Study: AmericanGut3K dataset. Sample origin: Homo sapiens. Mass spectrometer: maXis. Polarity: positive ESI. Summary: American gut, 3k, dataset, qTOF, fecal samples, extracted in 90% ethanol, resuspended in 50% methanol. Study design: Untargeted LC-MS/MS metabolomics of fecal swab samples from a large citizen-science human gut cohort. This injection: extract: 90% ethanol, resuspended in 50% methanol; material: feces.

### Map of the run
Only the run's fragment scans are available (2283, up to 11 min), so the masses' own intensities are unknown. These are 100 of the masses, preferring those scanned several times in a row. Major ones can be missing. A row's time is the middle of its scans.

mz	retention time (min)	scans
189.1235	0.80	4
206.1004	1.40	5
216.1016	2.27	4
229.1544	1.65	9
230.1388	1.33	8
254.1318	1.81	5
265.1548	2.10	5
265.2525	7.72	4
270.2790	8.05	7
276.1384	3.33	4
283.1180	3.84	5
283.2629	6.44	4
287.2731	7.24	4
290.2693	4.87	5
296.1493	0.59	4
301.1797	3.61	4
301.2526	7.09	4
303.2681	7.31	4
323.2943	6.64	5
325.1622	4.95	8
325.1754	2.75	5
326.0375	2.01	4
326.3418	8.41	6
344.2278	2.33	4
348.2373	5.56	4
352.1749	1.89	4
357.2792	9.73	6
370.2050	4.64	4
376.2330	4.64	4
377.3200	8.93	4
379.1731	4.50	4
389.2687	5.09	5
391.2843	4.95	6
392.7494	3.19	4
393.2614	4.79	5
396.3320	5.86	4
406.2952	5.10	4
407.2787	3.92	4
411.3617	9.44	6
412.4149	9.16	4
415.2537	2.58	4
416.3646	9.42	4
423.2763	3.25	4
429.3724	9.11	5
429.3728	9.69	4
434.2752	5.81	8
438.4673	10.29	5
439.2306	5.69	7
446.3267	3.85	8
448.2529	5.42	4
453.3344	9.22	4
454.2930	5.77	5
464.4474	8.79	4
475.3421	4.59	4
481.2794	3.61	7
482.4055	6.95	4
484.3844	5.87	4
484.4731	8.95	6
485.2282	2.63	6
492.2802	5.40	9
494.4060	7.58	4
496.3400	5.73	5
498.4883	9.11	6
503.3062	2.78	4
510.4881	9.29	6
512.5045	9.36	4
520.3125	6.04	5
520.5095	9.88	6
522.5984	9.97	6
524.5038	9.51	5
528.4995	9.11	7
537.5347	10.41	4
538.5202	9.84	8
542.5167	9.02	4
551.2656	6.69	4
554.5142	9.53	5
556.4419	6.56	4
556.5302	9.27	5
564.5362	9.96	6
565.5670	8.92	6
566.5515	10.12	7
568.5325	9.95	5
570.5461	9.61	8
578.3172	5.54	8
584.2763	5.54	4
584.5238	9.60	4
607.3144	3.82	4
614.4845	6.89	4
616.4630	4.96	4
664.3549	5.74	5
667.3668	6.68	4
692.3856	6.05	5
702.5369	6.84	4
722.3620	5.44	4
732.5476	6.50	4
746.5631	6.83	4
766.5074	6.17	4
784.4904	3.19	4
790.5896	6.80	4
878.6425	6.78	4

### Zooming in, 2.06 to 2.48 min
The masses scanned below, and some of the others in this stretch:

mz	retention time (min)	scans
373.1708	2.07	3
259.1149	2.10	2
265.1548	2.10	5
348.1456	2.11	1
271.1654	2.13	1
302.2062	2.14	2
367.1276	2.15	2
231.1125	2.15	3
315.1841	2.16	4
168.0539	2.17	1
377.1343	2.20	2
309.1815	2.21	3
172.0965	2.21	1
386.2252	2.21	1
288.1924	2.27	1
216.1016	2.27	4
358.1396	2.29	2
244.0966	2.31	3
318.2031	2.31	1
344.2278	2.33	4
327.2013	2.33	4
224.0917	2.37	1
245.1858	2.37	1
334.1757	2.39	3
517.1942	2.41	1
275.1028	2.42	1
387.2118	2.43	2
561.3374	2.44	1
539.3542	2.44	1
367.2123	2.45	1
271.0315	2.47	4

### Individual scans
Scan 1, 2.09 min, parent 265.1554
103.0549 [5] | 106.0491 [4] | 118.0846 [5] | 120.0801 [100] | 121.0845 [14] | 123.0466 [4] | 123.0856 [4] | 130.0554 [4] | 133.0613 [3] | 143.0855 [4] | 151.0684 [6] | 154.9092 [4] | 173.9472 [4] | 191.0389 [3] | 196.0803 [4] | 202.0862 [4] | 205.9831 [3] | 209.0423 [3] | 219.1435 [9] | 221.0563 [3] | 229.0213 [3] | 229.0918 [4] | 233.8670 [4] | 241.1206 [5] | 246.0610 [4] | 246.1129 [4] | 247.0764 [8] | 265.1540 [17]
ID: Likely formula C14H20N2O3 ([M+H]+, ion C14H21N2O3+). A better scan would help confirm this. Estimated probability 0.81.
Peaks: 265.1540 C14H21N2O3+ (precursor); 120.0801 C8H10N+ (C6H11NO3 lost); 103.0549 C8H7+ (C6H14N2O3 lost)
Structure candidates for C14H20N2O3 [M+H]+, most likely first: Phenylalanylvaline, CC(C)C(NC(=O)C(N)Cc1ccccc1)C(=O)O, p=15%; something else, p=85%

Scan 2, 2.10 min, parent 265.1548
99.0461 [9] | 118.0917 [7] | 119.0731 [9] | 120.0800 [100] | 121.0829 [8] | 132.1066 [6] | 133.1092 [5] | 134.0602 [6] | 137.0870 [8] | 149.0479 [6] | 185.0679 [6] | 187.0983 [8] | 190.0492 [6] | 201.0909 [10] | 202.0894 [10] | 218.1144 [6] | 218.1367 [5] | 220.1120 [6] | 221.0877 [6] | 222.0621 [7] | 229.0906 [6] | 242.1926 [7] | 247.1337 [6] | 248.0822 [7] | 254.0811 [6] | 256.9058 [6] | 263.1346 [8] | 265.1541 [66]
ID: Likely formula C14H20N2O3 ([M+H]+, ion C14H21N2O3+). Estimated probability 0.83. Likely class: Carboxylic acids and derivatives.
Peaks: 265.1541 C14H21N2O3+ (precursor); 201.0909 C13H13O2+; 134.0602 C8H8NO+ (C6H13NO2 lost); 120.0800 C8H10N+ (C6H11NO3 lost)

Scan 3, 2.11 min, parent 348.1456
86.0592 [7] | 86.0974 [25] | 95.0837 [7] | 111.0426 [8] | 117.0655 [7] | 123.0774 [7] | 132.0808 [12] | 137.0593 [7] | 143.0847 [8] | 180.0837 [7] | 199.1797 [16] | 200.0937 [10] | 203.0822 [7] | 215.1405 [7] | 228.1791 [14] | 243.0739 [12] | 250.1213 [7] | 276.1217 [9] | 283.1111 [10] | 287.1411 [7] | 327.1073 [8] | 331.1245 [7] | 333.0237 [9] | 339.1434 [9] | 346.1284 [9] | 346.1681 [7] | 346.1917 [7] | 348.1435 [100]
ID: By mass alone: 132.0808 C9H10N+, 117.0655 C4H9N2O2+.

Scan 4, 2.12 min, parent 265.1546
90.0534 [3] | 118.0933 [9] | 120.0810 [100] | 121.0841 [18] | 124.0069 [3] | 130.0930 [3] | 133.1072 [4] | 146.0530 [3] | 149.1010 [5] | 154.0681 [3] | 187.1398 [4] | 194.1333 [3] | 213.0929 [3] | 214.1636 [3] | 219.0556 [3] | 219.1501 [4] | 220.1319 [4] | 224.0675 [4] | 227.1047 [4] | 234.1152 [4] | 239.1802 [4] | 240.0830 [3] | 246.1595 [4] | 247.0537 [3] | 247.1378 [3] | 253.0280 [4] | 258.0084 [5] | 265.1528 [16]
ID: [M+H]+ of C14H20N2O3; a weak lead is Phenylalanylvaline, CC(C)C(NC(=O)C(N)Cc1ccccc1)C(=O)O or something close to it. Estimated probability 0.58. Likely class: Carboxylic acids and derivatives.
Peaks: 265.1528 C14H21N2O3+ (precursor); 220.1319 C13H18NO2+ (CH3NO lost); 120.0810 C8H10N+ (C6H11NO3 lost)
Structure candidates for C14H20N2O3 [M+H]+, most likely first: Phenylalanylvaline, CC(C)C(NC(=O)C(N)Cc1ccccc1)C(=O)O, p=31%; something else, p=69%

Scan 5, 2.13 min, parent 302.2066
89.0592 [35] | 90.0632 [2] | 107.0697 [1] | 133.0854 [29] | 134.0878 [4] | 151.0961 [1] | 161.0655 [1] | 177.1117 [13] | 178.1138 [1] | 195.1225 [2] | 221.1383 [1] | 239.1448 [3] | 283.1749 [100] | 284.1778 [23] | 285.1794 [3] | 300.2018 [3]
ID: Probably not a sample metabolite as such: magnesium adduct ion, MgC16H31O2Na+. Estimated probability 0.53.

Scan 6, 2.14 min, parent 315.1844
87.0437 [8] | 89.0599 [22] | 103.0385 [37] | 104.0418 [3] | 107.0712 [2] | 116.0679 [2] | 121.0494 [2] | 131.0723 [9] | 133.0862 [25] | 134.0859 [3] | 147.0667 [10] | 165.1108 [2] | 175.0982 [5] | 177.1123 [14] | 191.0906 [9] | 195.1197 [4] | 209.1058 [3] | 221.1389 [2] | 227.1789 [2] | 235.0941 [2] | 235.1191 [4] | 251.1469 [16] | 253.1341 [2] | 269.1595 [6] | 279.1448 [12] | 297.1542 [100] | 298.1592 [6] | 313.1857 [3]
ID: Probably not a sample metabolite as such: magnesium adduct ion, MgC15H31O3S+. Estimated probability 0.50.

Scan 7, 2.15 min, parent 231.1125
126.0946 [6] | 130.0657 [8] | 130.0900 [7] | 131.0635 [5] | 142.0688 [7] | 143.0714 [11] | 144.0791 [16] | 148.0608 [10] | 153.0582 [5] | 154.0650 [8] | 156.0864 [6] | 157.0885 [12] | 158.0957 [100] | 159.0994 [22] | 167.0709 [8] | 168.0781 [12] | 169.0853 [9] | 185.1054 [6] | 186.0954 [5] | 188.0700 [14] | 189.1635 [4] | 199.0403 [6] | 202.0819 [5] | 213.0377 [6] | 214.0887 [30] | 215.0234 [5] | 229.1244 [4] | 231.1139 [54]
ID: Likely formula C13H14N2O2 ([M+H]+, ion C13H15N2O2+). A better scan would help confirm this. Estimated probability 0.78.
Peaks: 231.1139 C13H15N2O2+ (precursor); 188.0700 C11H10NO2+ (C2H5N lost); 158.0957 C11H12N+ (C2H3NO2 lost); 157.0885 C11H11N+•; 154.0650 C11H8N+ (C2H7NO2 lost); 130.0657 C9H8N+ (C4H7NO2 lost)
Structure candidates for C13H14N2O2 [M+H]+, most likely first: Tetrahydroharman-3-carboxylic acid, CC1NC(C(=O)O)Cc2c1[nH]c1ccccc21, p=38%; CC1NCC(C(=O)O)c2c1[nH]c1ccccc21, p=4%; something else, p=58%

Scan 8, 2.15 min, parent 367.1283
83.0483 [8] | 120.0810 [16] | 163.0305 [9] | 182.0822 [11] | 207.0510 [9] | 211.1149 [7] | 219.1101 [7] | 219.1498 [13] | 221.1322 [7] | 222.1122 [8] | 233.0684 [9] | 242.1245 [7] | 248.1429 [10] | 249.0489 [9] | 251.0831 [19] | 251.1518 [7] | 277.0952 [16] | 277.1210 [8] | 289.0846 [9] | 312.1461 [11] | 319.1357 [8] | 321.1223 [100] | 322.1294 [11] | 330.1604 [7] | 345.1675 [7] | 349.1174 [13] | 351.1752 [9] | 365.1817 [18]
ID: Tentative composition C20H19N2O5+. Estimated probability 0.82.
Peaks: 349.1174 C20H17N2O4+ (H2O lost); 321.1223 C19H17N2O3+ (CH2O2 lost); 289.0846 C19H13O3+ (CH6N2O2 lost); 277.1210 C19H17O2+ (CH2N2O3 lost); 248.1429 C18H18N+ (C2HNO5 lost); 221.1322 C17H17+ (C3H2N2O5 lost); 120.0810 C8H10N+; 83.0483 C5H7O+

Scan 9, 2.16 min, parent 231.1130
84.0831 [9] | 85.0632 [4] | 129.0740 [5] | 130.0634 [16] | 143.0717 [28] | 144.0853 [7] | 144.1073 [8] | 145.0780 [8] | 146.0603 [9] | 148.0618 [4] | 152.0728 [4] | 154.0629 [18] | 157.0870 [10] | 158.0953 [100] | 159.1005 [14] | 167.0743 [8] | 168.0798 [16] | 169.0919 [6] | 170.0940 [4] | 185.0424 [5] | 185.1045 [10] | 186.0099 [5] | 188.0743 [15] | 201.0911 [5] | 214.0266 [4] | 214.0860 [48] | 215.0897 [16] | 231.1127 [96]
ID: Likely Tetrahydroharman-3-carboxylic acid, CC1NC(C(=O)O)Cc2c1[nH]c1ccccc21 (C13H14N2O2, [M+H]+). Estimated probability 0.77. Likely class: Harmala alkaloids. A better scan would help confirm this.
Peaks: 231.1127 C13H15N2O2+ (precursor); 214.0860 C13H12NO2+ (NH3 lost); 168.0798 C12H10N+ (CH5NO2 lost); 158.0953 C11H12N+ (C2H3NO2 lost); 146.0603 C9H8NO+ (C4H7NO lost)
Structure candidates for C13H14N2O2 [M+H]+, most likely first: Tetrahydroharman-3-carboxylic acid, CC1NC(C(=O)O)Cc2c1[nH]c1ccccc21, p=77%; something else, p=23%

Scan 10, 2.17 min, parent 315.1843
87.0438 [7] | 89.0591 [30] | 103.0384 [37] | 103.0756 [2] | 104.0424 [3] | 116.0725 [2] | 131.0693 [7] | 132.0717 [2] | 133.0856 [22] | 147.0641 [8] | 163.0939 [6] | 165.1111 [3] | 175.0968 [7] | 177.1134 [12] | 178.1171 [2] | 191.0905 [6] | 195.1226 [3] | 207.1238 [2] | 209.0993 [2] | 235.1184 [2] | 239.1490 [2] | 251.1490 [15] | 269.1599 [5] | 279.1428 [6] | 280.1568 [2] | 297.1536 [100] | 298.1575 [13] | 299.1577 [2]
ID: Probably not a sample metabolite as such: magnesium adduct ion, MgC15H31O3S+. Estimated probability 0.50.

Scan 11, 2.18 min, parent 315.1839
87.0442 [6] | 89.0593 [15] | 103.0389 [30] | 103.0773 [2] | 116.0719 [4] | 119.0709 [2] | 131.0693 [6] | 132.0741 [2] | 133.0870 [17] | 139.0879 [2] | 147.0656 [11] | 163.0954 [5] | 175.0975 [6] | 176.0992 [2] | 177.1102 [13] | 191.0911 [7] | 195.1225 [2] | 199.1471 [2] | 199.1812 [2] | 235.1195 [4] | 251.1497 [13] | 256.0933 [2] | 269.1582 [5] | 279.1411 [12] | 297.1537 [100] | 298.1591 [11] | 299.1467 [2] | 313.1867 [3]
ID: Probably not a sample metabolite as such: magnesium adduct ion, MgC15H31O3S+. Estimated probability 0.50.

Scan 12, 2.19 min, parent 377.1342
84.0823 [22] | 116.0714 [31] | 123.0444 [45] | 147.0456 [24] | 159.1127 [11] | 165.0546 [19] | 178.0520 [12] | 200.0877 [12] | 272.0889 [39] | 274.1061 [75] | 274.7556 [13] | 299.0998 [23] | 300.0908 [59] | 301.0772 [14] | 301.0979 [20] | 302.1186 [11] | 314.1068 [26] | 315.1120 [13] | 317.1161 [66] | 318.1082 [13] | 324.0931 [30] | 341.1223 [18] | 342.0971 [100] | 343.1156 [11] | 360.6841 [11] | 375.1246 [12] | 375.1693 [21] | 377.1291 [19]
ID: Mass differences fit H2O + NH3 to 342.0971. By mass alone: 159.1127 C7H15N2O2+, 123.0444 C7H7O2+.

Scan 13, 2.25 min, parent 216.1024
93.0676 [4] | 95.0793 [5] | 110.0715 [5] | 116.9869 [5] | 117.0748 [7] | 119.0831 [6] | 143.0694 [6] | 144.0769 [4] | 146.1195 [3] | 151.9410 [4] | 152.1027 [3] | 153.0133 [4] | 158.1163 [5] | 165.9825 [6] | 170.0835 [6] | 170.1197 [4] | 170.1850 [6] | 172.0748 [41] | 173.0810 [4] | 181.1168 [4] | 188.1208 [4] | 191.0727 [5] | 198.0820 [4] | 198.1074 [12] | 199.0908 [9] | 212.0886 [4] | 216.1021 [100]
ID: Tentative composition C13H14NO2+. A better scan would help confirm this.

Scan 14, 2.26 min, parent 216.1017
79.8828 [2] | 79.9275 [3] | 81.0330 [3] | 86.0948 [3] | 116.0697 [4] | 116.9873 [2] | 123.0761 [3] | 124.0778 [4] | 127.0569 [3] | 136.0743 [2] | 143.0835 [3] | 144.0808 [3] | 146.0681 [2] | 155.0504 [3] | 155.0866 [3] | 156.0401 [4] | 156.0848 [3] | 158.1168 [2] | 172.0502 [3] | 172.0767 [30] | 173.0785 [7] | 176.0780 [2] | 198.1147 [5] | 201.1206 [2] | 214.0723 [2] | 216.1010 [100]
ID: Tentative composition C13H14NO2+.

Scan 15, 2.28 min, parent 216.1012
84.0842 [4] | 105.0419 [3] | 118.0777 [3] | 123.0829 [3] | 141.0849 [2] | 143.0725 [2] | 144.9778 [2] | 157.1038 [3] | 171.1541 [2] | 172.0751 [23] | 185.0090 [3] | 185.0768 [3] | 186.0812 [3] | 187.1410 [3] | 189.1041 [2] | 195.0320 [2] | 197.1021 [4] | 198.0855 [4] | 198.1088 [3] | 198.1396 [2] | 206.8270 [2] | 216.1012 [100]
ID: Tentative composition C13H14NO2+. A better scan would help confirm this.

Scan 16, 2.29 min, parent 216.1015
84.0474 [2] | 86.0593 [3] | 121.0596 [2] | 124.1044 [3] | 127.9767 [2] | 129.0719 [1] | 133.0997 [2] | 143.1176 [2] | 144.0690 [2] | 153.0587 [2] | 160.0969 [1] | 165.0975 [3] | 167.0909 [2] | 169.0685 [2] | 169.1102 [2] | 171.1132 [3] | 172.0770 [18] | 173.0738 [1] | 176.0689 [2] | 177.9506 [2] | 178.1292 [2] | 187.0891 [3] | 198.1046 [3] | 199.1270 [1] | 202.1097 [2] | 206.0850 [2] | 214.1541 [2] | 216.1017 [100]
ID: Tentative composition C13H14NO2+. A better scan would help confirm this.

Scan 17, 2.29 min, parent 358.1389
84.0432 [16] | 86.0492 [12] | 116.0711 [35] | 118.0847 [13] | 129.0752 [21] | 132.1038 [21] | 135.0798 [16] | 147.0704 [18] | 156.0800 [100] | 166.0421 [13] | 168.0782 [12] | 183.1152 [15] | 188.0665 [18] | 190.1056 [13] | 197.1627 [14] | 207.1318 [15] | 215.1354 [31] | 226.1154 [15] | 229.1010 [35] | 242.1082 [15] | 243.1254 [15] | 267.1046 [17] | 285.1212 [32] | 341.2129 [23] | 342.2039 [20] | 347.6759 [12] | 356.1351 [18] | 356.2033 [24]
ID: By mass alone: 156.0800 C11H10N+, 135.0798 C9H11O+.

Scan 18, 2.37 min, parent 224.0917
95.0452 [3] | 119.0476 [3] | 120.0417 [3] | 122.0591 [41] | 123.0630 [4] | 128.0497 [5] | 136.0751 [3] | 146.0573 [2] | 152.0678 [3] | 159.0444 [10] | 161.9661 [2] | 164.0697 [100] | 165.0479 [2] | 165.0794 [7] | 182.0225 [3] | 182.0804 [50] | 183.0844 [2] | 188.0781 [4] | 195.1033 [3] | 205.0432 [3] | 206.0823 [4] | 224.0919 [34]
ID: Likely formula C11H13NO4 ([M+H]+, ion C11H14NO4+). Estimated probability 0.97. Likely class: Phenylpropanoic acids.
Peaks: 224.0919 C11H14NO4+ (precursor); 182.0804 C9H12NO3+ (C2H2O lost); 164.0697 C9H10NO2+ (C2H4O2 lost); 159.0444 C10H7O2+; 128.0497 C9H6N+; 122.0591 C7H8NO+ (C4H6O3 lost)
Structure candidates for C11H13NO4 [M+H]+, most likely first: 3-(3-acetamido-4-hydroxyphenyl)propanoic acid, CC(=O)Nc1cc(CCC(=O)O)ccc1O, p=26%; something else, p=74%

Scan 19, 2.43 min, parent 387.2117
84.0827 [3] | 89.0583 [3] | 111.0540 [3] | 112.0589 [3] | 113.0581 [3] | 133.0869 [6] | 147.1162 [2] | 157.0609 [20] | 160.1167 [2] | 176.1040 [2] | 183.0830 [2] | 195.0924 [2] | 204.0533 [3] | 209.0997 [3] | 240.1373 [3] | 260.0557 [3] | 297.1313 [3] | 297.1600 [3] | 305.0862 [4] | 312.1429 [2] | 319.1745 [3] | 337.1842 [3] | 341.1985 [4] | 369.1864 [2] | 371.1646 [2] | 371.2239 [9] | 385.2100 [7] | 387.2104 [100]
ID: By mass alone: 157.0609 C6H9N2O3+, 147.1162 C11H15+.

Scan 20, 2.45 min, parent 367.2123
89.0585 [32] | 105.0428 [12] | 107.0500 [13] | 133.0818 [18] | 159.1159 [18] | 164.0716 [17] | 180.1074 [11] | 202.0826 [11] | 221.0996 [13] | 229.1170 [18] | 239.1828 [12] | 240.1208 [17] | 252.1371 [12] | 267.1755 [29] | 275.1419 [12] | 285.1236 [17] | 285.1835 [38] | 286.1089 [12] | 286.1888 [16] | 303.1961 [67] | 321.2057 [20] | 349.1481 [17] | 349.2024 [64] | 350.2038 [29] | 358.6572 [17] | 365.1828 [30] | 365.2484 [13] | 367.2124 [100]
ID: Mass differences fit H2O to 349.2024, CH2O2 to 321.2057, CH2O2 + H2O to 303.1961.

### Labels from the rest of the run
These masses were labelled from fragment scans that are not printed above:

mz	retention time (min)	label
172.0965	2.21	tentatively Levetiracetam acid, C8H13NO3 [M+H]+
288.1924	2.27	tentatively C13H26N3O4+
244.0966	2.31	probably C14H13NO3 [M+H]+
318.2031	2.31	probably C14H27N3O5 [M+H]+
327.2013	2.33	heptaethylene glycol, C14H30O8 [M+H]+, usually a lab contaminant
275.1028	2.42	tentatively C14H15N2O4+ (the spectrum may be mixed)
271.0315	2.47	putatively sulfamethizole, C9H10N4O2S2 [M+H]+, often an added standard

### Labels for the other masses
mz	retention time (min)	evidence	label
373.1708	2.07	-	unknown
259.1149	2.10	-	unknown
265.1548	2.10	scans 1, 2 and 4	tentatively Phenylalanylvaline or an isomer, C14H20N2O3 [M+H]+
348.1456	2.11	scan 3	unknown
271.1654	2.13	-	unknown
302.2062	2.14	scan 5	probably a magnesium adduct ion
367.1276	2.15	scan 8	tentatively C20H19N2O5+
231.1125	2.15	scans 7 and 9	likely Tetrahydroharman-3-carboxylic acid, C13H14N2O2 [M+H]+
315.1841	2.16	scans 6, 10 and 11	probably a magnesium adduct ion
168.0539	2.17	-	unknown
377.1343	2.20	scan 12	unknown
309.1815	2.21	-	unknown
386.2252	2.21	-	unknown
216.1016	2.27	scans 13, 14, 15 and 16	tentatively C13H14NO2+
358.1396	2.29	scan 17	unknown
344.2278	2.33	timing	probably [M+NH4]+ of the molecule that gives 327.2013 (heptaethylene glycol), usually a lab contaminant
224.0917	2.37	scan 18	probably C11H13NO4 [M+H]+
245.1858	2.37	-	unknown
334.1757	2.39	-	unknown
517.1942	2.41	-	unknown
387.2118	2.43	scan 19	unknown
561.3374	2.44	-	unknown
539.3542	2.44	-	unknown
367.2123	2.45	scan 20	unknown

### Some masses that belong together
- At 2.33 min, 2 masses probably come from one molecule, heptaethylene glycol (C14H30O8), usually a lab contaminant: 327.2013 [M+H]+ and 344.2278 [M+NH4]+.